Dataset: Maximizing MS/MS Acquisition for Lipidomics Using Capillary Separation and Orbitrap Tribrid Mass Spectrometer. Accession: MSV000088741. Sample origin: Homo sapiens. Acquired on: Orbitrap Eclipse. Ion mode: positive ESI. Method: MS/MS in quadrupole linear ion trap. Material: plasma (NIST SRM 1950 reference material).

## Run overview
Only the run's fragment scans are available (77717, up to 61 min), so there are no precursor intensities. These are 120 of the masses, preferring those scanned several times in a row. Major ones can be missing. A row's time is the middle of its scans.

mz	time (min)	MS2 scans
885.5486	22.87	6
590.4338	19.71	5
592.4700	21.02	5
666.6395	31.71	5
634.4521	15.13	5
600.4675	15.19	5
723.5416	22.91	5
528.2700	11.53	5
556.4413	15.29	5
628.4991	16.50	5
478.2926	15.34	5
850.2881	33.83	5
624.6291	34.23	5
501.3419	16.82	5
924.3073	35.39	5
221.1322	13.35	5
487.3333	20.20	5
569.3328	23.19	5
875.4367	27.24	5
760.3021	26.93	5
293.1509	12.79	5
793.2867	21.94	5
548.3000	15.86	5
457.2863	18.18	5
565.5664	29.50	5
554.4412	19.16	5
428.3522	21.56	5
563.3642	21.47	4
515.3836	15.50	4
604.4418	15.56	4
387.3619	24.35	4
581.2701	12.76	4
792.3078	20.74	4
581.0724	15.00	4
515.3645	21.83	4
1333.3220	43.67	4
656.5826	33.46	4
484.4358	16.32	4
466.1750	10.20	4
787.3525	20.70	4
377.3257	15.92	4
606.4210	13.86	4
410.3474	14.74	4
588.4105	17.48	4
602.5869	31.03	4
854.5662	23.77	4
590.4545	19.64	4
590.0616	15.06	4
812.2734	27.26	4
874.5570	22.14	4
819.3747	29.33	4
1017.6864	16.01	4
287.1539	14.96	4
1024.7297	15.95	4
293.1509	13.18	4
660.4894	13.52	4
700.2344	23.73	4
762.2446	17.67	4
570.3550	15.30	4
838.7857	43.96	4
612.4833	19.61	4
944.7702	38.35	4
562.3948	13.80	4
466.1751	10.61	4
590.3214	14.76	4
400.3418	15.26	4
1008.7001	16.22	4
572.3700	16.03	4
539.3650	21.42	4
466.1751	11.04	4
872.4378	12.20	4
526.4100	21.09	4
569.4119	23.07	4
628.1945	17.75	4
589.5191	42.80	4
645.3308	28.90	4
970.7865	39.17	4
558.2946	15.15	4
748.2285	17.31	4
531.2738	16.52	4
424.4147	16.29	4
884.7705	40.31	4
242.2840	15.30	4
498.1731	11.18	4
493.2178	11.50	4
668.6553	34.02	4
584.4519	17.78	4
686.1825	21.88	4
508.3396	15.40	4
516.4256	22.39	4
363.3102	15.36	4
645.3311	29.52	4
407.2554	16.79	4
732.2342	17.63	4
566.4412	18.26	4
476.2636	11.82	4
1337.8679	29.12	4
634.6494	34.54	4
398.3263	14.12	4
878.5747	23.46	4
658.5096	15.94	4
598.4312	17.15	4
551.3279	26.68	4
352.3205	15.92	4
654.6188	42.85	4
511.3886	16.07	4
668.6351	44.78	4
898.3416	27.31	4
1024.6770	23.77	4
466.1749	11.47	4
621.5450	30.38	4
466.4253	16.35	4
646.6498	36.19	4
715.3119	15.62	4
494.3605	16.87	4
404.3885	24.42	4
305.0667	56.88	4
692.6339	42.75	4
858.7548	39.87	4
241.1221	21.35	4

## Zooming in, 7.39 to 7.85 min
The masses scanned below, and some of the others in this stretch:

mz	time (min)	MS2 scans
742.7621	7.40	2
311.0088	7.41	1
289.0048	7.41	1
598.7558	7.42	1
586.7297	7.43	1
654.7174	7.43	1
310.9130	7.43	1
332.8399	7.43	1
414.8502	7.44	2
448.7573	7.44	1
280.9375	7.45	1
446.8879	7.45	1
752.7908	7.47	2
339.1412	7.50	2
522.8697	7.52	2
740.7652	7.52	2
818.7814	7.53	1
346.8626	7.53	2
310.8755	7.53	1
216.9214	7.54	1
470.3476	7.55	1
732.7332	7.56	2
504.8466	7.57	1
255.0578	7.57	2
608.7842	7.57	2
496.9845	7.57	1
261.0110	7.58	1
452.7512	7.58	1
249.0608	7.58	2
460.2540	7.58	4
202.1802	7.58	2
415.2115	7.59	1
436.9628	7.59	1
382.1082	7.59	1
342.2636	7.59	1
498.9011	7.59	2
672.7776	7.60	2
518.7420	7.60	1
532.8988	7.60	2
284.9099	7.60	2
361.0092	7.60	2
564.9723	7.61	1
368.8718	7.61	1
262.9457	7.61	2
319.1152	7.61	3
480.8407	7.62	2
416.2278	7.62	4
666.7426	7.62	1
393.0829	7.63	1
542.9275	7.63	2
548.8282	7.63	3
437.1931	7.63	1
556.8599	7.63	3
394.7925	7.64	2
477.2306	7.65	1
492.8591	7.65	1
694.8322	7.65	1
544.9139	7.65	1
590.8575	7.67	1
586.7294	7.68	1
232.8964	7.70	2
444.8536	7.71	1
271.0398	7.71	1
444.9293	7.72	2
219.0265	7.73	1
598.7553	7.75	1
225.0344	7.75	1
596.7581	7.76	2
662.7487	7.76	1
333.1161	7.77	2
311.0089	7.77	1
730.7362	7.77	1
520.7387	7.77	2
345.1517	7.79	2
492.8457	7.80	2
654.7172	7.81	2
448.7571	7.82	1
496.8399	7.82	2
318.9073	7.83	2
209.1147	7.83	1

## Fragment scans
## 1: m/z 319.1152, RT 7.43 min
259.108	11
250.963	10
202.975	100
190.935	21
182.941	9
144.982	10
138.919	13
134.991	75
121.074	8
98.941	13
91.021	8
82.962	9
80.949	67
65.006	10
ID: Best ion formula, uncertain: C15H20NaO6+. Much of the strong signal is not assigned to this ion.

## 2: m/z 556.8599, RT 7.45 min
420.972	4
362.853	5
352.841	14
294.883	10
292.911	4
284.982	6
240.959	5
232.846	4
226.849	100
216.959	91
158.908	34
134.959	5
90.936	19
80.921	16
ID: Reads as inorganic or metal-containing ion.

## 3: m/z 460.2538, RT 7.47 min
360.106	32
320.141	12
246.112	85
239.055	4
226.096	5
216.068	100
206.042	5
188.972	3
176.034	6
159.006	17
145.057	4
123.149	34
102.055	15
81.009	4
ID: Best ion formula, uncertain: C22H38NO9+. This scan alone may not settle the call. Much of the strong signal is not assigned to this ion.

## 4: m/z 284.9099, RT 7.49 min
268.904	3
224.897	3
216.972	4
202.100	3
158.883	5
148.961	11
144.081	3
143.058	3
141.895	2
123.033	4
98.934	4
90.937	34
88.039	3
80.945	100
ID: Reads as inorganic or metal-containing ion.

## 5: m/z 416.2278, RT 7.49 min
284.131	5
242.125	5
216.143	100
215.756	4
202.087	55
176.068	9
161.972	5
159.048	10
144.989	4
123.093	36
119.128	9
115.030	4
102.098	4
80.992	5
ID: Composition C20H34NO8+; not identified further. This scan alone may not settle the call. Much of the strong signal is not assigned to this ion.

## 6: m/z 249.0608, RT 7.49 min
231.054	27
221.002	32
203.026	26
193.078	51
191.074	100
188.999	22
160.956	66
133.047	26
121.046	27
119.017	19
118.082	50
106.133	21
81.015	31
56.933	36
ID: No formula scored well. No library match.

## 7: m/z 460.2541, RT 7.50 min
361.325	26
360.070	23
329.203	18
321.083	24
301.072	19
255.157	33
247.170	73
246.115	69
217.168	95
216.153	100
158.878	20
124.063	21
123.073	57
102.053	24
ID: Best ion formula, uncertain: C22H38NO9+. This scan alone may not settle the call. Much of the strong signal is not assigned to this ion.

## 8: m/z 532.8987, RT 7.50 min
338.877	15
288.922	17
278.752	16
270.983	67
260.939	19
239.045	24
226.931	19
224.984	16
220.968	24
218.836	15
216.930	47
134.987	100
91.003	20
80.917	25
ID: Reads as inorganic or metal-containing ion.

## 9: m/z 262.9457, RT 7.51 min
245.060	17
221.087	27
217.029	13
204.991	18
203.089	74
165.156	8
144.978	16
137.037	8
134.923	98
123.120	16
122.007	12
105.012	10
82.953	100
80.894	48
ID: No formula scored well. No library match.

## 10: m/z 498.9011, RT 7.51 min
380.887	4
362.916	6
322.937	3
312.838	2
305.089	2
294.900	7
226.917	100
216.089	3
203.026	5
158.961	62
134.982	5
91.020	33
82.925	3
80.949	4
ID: Reads as salt cluster ion. This scan alone may not settle the call.

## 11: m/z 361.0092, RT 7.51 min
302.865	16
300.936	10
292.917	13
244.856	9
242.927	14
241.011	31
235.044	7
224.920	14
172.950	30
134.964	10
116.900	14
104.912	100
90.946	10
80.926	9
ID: Reads as inorganic or metal-containing ion.

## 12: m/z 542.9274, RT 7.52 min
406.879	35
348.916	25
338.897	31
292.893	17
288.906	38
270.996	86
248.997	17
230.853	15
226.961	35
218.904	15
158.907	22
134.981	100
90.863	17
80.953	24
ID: Reads as inorganic or metal-containing ion.

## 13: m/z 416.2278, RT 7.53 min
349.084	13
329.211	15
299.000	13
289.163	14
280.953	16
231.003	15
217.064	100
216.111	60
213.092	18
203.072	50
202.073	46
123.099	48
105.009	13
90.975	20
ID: Composition C20H34NO8+; not identified further. This scan alone may not settle the call. Much of the strong signal is not assigned to this ion.

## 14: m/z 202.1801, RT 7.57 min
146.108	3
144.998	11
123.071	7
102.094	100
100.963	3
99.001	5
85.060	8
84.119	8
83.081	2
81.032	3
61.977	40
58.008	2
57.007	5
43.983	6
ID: Composition C11H24NO2+; not identified further. Much of the strong signal is not assigned to this ion.

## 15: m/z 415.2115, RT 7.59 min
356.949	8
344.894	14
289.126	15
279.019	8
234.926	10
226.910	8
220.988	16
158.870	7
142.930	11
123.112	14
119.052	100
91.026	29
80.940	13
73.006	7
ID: Best ion formula, uncertain: C24H31O6+. Another ion of the same compound would help confirm this. Much of the strong signal is not assigned to this ion.

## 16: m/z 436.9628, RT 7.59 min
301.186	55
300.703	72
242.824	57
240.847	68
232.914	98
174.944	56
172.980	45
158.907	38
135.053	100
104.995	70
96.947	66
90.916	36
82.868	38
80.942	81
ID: Reads as inorganic or metal-containing ion.

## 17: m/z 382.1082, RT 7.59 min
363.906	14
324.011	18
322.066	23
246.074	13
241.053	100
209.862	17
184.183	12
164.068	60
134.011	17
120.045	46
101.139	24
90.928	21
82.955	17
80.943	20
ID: Candidate ion formulas, none certain: C19H19F3NO2S+ 0.12. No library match.

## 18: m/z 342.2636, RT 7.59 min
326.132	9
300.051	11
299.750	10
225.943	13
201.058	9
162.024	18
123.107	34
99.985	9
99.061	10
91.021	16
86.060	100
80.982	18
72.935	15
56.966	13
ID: Best ion formula, uncertain: C19H36NO4+.

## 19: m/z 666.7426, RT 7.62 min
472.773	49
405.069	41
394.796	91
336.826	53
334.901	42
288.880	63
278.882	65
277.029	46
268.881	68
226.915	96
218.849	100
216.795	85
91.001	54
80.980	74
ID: Reads as inorganic or metal-containing ion.

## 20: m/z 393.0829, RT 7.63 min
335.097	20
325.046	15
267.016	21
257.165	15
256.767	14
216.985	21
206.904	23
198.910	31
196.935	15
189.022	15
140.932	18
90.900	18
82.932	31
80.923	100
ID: No formula scored well. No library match.

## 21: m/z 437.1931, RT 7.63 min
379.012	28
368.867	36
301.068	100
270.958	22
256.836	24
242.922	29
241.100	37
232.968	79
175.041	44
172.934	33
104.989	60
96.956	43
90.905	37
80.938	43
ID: Best ion formula, uncertain: C24H30NaO6+.

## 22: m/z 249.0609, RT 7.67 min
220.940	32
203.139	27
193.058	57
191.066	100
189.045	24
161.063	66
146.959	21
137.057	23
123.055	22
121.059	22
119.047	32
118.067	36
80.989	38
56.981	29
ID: No formula scored well. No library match.

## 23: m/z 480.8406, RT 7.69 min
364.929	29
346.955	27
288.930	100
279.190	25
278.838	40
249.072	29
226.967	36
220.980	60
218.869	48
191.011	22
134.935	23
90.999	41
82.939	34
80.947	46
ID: Reads as inorganic or metal-containing ion.

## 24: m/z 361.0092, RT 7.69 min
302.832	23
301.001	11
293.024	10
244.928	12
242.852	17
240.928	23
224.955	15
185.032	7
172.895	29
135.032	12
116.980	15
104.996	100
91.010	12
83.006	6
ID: Reads as inorganic or metal-containing ion. This scan alone may not settle the call.

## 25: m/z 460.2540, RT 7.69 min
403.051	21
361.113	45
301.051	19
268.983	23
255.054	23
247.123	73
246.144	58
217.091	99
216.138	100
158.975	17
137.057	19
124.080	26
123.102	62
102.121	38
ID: Best ion formula, uncertain: C22H38NO9+. This scan alone may not settle the call. Much of the strong signal is not assigned to this ion.

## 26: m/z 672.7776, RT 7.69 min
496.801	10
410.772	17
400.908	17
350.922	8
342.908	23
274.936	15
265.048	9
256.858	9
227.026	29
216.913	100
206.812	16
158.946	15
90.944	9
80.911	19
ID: Reads as inorganic or metal-containing ion.

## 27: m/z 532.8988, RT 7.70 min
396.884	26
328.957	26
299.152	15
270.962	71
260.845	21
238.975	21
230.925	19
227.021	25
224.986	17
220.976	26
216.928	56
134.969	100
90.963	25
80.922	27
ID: Reads as inorganic or metal-containing ion.

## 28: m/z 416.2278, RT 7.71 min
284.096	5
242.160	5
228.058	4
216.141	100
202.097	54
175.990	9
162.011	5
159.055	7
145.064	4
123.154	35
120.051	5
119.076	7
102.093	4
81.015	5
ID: Composition C20H34NO8+; not identified further. This scan alone may not settle the call. Much of the strong signal is not assigned to this ion.

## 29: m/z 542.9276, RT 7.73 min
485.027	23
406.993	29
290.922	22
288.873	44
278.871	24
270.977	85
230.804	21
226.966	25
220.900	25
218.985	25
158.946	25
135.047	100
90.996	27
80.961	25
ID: Reads as inorganic or metal-containing ion.

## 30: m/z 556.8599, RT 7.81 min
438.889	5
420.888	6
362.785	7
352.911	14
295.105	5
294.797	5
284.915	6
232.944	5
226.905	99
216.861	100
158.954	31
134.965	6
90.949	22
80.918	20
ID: Reads as inorganic or metal-containing ion.

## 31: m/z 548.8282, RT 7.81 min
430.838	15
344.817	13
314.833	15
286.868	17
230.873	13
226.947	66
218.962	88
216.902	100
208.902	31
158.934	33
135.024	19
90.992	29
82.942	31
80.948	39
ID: Reads as inorganic or metal-containing ion.

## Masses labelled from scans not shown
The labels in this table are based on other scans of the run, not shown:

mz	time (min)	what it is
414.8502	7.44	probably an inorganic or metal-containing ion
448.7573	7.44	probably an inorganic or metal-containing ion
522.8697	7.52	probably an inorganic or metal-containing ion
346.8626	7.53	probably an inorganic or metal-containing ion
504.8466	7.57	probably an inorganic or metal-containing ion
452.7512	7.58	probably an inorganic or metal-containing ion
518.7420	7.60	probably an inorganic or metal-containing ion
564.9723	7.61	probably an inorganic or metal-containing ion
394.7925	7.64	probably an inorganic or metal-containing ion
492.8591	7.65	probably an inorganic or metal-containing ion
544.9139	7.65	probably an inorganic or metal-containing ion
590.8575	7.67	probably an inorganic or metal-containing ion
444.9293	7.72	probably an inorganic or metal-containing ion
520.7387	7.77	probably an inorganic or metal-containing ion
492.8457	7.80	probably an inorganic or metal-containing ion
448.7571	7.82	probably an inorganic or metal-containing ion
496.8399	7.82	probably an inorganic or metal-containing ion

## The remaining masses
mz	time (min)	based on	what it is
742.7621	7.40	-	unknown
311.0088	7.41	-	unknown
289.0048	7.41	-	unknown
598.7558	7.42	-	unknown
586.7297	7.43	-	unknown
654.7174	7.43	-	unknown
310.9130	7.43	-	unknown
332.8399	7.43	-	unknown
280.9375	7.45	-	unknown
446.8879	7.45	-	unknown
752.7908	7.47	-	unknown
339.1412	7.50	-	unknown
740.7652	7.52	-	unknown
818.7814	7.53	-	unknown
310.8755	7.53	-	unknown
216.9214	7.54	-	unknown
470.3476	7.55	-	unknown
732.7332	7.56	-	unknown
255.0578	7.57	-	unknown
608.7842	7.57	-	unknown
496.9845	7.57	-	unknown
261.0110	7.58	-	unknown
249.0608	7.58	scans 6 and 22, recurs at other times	unknown (perhaps background, or a peak's tail)
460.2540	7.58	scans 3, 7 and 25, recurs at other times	tentatively C22H38NO9+ (the spectrum may be mixed) (perhaps background, or a peak's tail)
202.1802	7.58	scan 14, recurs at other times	probably C11H24NO2+ (the spectrum may be mixed) (perhaps background, or a peak's tail)
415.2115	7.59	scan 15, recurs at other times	tentatively C24H31O6+ (the spectrum may be mixed) (perhaps background, or a peak's tail)
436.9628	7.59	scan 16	probably an inorganic or metal-containing ion
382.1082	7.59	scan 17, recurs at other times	unknown (perhaps background, or a peak's tail)
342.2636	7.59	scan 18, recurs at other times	tentatively C19H36NO4+ (perhaps background, or a peak's tail)
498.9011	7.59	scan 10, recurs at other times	probably a salt cluster ion (perhaps background, or a peak's tail)
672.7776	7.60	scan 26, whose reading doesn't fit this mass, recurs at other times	unknown (perhaps background, or a peak's tail)
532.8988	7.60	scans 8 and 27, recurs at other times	probably an inorganic or metal-containing ion (perhaps background, or a peak's tail)
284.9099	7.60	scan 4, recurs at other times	probably an inorganic or metal-containing ion (perhaps background, or a peak's tail)
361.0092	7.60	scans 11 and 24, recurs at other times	probably an inorganic or metal-containing ion (perhaps background, or a peak's tail)
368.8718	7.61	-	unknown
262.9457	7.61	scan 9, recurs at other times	unknown (perhaps background, or a peak's tail)
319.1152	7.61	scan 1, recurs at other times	tentatively C15H20NaO6+ (the spectrum may be mixed) (perhaps background, or a peak's tail)
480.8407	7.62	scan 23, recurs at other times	probably an inorganic or metal-containing ion (perhaps background, or a peak's tail)
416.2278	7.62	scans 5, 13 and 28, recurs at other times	probably C20H34NO8+ (the spectrum may be mixed) (perhaps background, or a peak's tail)
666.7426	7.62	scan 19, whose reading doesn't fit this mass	unknown
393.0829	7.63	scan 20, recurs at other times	unknown (perhaps background, or a peak's tail)
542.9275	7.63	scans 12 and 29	probably an inorganic or metal-containing ion
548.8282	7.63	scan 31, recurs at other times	probably an inorganic or metal-containing ion (perhaps background, or a peak's tail)
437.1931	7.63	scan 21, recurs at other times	tentatively C24H30NaO6+ (perhaps background, or a peak's tail)
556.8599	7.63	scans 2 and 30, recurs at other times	probably an inorganic or metal-containing ion (perhaps background, or a peak's tail)
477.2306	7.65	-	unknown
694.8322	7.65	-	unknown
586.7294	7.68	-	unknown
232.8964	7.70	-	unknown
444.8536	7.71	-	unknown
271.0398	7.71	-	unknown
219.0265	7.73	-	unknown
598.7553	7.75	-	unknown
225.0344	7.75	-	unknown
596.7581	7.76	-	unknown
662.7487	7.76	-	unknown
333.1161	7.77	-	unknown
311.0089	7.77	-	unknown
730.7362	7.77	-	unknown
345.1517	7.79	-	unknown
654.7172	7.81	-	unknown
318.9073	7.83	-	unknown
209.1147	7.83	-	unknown